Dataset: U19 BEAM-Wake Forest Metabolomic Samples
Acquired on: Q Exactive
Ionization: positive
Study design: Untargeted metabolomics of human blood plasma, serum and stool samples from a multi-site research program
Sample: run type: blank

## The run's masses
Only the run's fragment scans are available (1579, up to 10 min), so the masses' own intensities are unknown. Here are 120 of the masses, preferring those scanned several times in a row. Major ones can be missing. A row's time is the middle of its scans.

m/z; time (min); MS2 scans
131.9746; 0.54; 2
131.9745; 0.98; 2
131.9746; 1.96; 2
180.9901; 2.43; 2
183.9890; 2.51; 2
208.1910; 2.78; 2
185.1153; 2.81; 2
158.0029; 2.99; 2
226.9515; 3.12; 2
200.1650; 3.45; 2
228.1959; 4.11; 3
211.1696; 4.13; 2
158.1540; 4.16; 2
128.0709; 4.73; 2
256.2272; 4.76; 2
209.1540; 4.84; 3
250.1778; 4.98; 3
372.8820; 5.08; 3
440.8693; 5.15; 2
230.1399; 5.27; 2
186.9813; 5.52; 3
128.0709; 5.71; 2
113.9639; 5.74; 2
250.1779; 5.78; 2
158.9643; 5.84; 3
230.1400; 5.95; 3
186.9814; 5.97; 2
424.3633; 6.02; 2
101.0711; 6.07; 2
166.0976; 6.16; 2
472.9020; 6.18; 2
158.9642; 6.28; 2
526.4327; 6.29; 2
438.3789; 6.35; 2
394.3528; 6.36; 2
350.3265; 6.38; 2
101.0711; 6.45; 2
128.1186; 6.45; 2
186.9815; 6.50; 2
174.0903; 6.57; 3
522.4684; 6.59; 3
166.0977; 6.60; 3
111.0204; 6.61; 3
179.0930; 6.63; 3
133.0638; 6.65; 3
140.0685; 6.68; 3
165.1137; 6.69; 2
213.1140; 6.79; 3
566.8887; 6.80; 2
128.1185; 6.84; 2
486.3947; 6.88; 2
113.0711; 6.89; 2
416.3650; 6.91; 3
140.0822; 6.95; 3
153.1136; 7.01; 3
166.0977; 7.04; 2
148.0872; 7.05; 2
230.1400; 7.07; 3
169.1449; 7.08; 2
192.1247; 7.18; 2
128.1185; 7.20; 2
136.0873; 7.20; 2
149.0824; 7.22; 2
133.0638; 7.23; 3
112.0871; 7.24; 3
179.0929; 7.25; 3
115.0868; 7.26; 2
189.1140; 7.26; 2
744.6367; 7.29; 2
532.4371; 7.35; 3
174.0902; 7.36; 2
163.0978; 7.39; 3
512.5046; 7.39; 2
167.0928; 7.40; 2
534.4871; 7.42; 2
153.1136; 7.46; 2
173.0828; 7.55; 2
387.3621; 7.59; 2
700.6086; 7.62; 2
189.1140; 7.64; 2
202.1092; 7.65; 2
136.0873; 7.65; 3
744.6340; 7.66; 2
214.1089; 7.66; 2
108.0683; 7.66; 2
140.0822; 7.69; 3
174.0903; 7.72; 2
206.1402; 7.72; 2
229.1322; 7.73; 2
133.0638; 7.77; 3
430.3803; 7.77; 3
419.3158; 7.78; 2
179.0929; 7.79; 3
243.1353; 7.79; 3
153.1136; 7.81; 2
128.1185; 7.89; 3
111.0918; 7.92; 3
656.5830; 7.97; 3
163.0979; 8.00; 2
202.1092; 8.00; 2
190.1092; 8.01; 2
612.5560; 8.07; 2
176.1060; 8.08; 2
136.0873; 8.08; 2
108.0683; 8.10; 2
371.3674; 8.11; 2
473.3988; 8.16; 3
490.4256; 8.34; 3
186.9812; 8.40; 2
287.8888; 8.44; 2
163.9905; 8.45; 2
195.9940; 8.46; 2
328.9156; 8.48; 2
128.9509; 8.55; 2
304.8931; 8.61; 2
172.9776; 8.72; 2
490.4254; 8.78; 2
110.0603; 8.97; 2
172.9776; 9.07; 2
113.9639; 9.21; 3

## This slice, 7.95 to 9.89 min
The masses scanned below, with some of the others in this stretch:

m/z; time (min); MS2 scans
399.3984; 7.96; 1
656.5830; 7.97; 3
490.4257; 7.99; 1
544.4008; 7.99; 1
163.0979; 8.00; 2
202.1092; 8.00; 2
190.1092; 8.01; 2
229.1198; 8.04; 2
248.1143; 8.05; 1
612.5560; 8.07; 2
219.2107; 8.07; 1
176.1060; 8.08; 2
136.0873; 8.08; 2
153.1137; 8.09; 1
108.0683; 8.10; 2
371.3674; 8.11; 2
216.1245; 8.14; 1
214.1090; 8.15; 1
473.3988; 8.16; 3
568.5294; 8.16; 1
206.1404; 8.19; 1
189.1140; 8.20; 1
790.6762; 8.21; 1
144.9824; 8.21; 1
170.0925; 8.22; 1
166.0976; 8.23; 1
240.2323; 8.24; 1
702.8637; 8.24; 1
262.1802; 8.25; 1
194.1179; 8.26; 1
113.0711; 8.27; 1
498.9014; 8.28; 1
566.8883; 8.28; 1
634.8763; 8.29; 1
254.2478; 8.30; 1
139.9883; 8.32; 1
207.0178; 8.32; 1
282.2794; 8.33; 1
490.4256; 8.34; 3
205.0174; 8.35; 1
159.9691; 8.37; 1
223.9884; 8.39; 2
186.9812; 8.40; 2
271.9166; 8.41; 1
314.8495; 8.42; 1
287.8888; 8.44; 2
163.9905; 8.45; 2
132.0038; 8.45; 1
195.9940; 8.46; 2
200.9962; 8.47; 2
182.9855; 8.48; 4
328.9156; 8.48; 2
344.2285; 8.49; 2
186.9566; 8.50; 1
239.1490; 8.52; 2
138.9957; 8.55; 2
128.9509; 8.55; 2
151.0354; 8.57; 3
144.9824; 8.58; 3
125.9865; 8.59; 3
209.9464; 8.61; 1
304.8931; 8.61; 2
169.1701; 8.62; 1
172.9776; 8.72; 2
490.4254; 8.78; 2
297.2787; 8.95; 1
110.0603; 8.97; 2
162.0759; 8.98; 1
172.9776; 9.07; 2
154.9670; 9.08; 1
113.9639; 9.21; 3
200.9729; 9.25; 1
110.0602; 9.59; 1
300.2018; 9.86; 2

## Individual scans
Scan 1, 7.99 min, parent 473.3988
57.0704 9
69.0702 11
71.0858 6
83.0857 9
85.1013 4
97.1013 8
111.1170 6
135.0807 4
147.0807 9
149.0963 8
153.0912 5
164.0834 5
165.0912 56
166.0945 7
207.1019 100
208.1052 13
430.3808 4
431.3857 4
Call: Level 2: alpha-TOCHOPHERYL ACETATE | C31H52O3 | [M+H]+ | C(CC(C)C)CC(C)CCCC(C)CCCC1(C)CCc2c(C)c(OC(C)=O)c(C)c(C)c2O1 Chain isomers are possible.
Peak formulas, by exact mass:
  207.1019 C12H15O3+
  165.0912 C10H13O2+
  153.0912 C9H13O2+
  149.0963 C10H13O+
  147.0807 C10H11O+
  135.0807 C9H11O+
  111.1170 C8H15+
  97.1013 C7H13+
  85.1013 C6H13+
  83.0857 C6H11+
  71.0858 C5H11+
  69.0702 C5H9+
  57.0704 C4H9+

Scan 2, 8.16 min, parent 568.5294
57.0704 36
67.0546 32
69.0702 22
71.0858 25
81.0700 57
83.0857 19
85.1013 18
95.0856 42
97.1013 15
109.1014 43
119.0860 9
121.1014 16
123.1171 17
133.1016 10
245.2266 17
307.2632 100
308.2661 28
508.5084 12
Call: Best ion formula, uncertain: C35H70NO4+.
Peak formulas, by exact mass:
  508.5084 C33H66NO2+
  307.2632 C20H35O2+
  245.2266 C18H29+
  133.1016 C10H13+
  123.1171 C9H15+
  121.1014 C9H13+
  119.0860 C9H11+
  109.1014 C8H13+
  97.1013 C7H13+
  95.0856 C7H11+
  85.1013 C6H13+
  83.0857 C6H11+
  81.0700 C6H9+
  71.0858 C5H11+
  69.0702 C5H9+
  67.0546 C5H7+
  57.0704 C4H9+

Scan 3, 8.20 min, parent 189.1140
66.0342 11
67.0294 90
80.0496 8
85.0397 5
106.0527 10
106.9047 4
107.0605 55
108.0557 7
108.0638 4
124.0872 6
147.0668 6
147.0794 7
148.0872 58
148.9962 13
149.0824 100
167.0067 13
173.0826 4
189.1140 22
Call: Best ion formula, uncertain: C10H13N4+.
Peak formulas, by exact mass:
  189.1140 C10H13N4+ precursor
  173.0826 C9H9N4+
  149.0824 C7H9N4+
  148.0872 C8H10N3+
  147.0668 C7H7N4+
  124.0872 C6H10N3+
  108.0557 C5H6N3+
  107.0605 C6H7N2+
  106.0527 C6H6N2+•
  80.0496 C5H6N+
  67.0294 C3H3N2+
  66.0342 C4H4N+

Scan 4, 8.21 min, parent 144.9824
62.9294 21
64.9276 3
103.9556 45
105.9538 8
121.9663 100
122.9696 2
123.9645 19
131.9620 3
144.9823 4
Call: Likely inorganic or metal-containing ion.

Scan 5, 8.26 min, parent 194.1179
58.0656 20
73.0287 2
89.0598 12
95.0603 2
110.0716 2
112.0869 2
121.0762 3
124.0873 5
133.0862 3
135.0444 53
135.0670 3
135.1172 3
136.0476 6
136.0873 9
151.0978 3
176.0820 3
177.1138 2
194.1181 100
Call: The ion is C11H16NO2+.
Chance of each structure for C11H16NO2 [M]+:
  (4-carboxyphenyl)methyl-trimethylazanium, C[N+](C)(C)Cc1ccc(C(=O)O)cc1, p=0.41
  something else, p=0.59
Peak formulas, by exact mass:
  194.1181 C11H16NO2+ precursor
  135.1172 C10H15+
  135.0444 C8H7O2+
  73.0287 C3H5O2+
  58.0656 C3H8N+

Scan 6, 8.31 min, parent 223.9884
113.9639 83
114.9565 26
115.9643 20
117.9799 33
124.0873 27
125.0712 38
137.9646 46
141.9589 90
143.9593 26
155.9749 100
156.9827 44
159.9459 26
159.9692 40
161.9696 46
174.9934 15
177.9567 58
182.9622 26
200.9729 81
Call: Likely inorganic or metal-containing ion.

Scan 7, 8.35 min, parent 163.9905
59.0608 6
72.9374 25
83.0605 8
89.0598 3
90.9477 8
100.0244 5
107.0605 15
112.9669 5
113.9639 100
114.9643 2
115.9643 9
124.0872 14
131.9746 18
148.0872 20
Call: Likely inorganic or metal-containing ion.

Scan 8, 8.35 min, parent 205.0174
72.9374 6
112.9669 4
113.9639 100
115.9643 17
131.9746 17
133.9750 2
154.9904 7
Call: Likely inorganic or metal-containing ion.

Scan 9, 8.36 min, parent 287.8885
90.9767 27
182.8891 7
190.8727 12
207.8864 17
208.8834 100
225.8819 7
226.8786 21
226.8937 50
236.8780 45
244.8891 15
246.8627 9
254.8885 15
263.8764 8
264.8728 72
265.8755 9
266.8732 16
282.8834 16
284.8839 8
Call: Likely inorganic or metal-containing ion.

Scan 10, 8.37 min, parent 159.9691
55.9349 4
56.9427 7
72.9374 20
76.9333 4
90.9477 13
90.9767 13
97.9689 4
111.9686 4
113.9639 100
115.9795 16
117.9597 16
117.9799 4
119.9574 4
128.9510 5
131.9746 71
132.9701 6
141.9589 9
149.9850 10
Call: Likely inorganic or metal-containing ion.

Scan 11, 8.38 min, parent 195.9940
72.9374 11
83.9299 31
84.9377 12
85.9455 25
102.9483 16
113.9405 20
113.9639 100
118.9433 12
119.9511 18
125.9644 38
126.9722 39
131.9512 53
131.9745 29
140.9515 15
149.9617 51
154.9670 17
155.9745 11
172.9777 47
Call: Likely inorganic or metal-containing ion.

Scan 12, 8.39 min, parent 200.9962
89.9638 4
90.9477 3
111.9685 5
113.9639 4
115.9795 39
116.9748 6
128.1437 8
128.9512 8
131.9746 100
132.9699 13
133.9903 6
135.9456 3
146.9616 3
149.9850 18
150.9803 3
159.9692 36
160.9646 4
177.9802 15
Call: Likely inorganic or metal-containing ion.

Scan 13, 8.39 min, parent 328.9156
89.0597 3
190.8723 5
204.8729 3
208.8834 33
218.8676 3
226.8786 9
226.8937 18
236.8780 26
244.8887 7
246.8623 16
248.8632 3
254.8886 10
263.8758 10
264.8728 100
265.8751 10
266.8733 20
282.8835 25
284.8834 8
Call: Likely inorganic or metal-containing ion.

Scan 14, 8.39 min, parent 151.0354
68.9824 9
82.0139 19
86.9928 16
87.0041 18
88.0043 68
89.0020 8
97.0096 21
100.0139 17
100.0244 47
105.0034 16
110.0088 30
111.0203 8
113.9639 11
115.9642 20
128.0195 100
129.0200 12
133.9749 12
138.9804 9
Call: Likely magnesium adduct ion: MgC5H7N2O2+. A better scan would help confirm this.

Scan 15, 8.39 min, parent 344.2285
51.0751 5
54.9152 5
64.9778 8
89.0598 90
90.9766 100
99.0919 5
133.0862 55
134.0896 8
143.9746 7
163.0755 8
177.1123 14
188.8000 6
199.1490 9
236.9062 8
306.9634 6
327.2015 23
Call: The ion is C14H34NO8+. A better scan would help confirm this.
Peak formulas, by exact mass:
  327.2015 C14H31O8+
  177.1123 C8H17O4+
  163.0755 C10H11O2+
  133.0862 C6H13O3+
  89.0598 C4H9O2+

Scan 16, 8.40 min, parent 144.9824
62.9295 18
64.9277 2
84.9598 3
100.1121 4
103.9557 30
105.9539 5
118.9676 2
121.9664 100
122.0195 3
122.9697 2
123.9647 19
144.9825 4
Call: Likely inorganic or metal-containing ion.

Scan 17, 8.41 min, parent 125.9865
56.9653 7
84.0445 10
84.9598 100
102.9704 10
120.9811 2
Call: Likely calcium adduct ion: CaC3H4NO2+.

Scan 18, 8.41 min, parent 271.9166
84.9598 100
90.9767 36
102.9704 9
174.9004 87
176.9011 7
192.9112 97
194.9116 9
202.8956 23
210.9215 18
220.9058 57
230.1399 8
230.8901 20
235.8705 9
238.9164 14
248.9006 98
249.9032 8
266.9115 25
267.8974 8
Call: Likely inorganic or metal-containing ion.

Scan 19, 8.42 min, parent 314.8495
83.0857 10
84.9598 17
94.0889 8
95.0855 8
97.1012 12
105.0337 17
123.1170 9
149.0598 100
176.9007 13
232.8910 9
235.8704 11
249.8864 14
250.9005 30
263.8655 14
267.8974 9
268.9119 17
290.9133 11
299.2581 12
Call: Likely inorganic or metal-containing ion. A better scan would help confirm this.

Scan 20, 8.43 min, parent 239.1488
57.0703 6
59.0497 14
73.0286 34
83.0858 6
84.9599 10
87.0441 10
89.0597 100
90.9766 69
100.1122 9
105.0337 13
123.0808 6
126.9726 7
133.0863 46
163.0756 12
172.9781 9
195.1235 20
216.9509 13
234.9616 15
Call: Likely pentaethylene glycol, OCCOCCOCCOCCOCCO (C10H22O6, [M+H]+).
Chance of each structure for C10H22O6 [M+H]+:
  pentaethylene glycol, OCCOCCOCCOCCOCCO, p=0.80
  something else, p=0.20
Peak formulas, by exact mass:
  195.1235 C8H19O5+
  133.0863 C6H13O3+ (*CCOCCOCCO)
  123.0808 C8H11O+
  105.0337 C7H5O+
  89.0597 C4H9O2+ (*CCOCCO)
  87.0441 C4H7O2+
  83.0858 C6H11+
  73.0286 C3H5O2+
  59.0497 C3H7O+
  57.0703 C4H9+

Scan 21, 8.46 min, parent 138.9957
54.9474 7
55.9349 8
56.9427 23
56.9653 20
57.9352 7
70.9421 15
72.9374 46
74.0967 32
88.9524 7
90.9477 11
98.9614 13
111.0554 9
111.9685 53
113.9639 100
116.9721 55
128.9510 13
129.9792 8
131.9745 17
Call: Likely inorganic or metal-containing ion.

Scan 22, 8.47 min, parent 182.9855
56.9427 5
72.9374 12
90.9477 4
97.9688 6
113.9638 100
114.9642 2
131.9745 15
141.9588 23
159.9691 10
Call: Likely inorganic or metal-containing ion.

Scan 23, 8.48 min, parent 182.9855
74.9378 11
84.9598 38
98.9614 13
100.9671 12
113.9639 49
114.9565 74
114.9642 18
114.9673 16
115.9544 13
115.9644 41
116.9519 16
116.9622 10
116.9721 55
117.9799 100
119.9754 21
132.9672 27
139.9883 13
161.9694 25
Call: Likely inorganic or metal-containing ion.

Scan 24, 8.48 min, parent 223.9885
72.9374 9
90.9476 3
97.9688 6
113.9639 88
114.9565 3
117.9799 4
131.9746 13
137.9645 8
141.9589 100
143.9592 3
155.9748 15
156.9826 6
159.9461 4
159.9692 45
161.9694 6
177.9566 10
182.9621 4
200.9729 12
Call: Likely inorganic or metal-containing ion.

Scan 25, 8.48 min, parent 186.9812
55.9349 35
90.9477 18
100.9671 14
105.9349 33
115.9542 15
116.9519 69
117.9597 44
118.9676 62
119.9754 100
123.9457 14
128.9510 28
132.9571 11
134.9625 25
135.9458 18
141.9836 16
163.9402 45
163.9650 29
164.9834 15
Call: Likely inorganic or metal-containing ion.

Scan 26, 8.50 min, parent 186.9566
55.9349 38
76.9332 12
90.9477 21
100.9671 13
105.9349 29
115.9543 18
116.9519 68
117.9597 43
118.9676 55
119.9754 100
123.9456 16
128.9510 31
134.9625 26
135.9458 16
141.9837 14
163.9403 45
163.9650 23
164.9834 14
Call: Likely inorganic or metal-containing ion.

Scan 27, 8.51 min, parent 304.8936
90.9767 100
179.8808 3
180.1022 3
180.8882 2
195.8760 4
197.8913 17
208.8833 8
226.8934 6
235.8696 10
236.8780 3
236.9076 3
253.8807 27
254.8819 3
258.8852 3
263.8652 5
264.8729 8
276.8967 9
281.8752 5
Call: Likely inorganic or metal-containing ion.

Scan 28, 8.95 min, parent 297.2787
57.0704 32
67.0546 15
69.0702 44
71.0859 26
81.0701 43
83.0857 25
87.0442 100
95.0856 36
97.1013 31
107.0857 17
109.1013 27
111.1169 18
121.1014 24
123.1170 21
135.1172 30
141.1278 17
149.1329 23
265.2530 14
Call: C19H37O2+; most likely C19H36O2 as [M+H]+. No structure assigned. Likely class: Fatty Acyls.
Peak formulas, by exact mass:
  265.2530 C18H33O+
  149.1329 C11H17+
  141.1278 C9H17O+
  135.1172 C10H15+
  123.1170 C9H15+
  121.1014 C9H13+
  111.1169 C8H15+
  109.1013 C8H13+
  107.0857 C8H11+
  97.1013 C7H13+
  95.0856 C7H11+
  87.0442 C4H7O2+
  83.0857 C6H11+
  81.0701 C6H9+
  71.0859 C5H11+
  69.0702 C5H9+
  67.0546 C5H7+
  57.0704 C4H9+

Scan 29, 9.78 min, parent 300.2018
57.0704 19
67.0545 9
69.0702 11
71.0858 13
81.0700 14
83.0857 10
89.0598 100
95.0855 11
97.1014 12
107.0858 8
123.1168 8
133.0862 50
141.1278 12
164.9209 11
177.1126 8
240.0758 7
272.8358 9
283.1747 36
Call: Best ion formula, uncertain: C12H30NO7+.
Chance of each structure for C12H26O7 [M+NH4]+:
  Hexaethylene glycol, OCCOCCOCCOCCOCCOCCO, p=0.26
  something else, p=0.74
Peak formulas, by exact mass:
  283.1747 C12H27O7+
  141.1278 C9H17O+
  133.0862 C6H13O3+
  123.1168 C9H15+
  107.0858 C8H11+
  97.1014 C7H13+
  95.0855 C7H11+
  89.0598 C4H9O2+
  83.0857 C6H11+
  81.0700 C6H9+
  71.0858 C5H11+
  69.0702 C5H9+
  67.0545 C5H7+
  57.0704 C4H9+

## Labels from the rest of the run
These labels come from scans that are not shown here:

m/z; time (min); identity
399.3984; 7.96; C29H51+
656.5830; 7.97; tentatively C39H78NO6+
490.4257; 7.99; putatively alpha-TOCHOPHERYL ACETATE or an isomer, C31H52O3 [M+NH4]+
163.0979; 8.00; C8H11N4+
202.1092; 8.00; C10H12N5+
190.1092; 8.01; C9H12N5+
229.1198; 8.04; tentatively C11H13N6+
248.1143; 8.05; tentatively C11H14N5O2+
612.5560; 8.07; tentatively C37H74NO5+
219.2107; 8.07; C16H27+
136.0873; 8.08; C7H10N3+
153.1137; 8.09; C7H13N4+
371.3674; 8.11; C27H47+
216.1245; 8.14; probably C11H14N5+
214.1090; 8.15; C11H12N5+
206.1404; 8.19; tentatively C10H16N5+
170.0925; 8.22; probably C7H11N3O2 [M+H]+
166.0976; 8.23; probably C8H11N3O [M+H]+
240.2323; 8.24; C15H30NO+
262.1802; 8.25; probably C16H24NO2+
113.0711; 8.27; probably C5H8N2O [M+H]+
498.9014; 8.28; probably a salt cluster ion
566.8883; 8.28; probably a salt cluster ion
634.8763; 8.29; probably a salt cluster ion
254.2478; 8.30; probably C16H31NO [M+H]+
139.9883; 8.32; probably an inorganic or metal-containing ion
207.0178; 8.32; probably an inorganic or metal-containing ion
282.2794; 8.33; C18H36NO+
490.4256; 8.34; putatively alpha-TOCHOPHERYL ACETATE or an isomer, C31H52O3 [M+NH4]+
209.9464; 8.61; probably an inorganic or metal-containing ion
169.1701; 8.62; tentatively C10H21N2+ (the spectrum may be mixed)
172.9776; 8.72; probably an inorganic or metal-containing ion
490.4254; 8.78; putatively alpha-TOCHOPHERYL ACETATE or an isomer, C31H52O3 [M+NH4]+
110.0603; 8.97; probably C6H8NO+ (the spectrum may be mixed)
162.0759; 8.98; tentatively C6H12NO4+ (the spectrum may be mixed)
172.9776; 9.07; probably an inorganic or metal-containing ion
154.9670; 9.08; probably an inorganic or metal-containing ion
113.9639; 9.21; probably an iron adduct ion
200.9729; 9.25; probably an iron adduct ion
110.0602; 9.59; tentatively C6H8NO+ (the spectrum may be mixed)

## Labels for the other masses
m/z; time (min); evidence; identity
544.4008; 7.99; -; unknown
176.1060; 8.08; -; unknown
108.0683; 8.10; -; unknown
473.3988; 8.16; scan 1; putatively alpha-TOCHOPHERYL ACETATE or an isomer, C31H52O3 [M+H]+
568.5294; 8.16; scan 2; tentatively C35H70NO4+
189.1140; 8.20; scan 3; tentatively C10H13N4+
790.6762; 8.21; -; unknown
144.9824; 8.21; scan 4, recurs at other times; probably an inorganic or metal-containing ion (perhaps background, or a peak's tail)
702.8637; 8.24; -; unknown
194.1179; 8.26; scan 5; C11H16NO2+
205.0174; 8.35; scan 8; probably an inorganic or metal-containing ion
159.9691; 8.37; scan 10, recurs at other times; probably an inorganic or metal-containing ion (perhaps background, or a peak's tail)
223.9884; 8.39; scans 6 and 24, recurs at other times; probably an inorganic or metal-containing ion (perhaps background, or a peak's tail)
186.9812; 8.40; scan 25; probably an inorganic or metal-containing ion
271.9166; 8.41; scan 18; probably an inorganic or metal-containing ion
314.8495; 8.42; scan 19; probably an inorganic or metal-containing ion
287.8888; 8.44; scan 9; probably an inorganic or metal-containing ion
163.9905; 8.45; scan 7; probably an inorganic or metal-containing ion
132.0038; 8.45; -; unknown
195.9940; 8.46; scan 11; probably an inorganic or metal-containing ion
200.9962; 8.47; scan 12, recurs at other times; probably an inorganic or metal-containing ion (perhaps background, or a peak's tail)
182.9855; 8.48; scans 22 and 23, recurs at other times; probably an inorganic or metal-containing ion (perhaps background, or a peak's tail)
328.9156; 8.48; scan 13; probably an inorganic or metal-containing ion
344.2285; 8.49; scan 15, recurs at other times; probably C14H34NO8+ (perhaps background, or a peak's tail)
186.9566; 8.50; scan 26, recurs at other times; probably an inorganic or metal-containing ion (perhaps background, or a peak's tail)
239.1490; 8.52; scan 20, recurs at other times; likely pentaethylene glycol, C10H22O6 [M+H]+, usually a lab contaminant (perhaps background, or a peak's tail)
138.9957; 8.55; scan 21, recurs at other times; probably an inorganic or metal-containing ion (perhaps background, or a peak's tail)
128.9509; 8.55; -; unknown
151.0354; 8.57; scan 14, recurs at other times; probably a magnesium adduct ion (perhaps background, or a peak's tail)
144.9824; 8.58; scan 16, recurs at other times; probably an inorganic or metal-containing ion (perhaps background, or a peak's tail)
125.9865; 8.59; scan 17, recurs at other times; probably a calcium adduct ion (perhaps background, or a peak's tail)
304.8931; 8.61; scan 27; probably an inorganic or metal-containing ion
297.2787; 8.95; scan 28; probably C19H36O2 [M+H]+
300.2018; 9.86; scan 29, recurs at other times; tentatively C12H30NO7+ (perhaps background, or a peak's tail)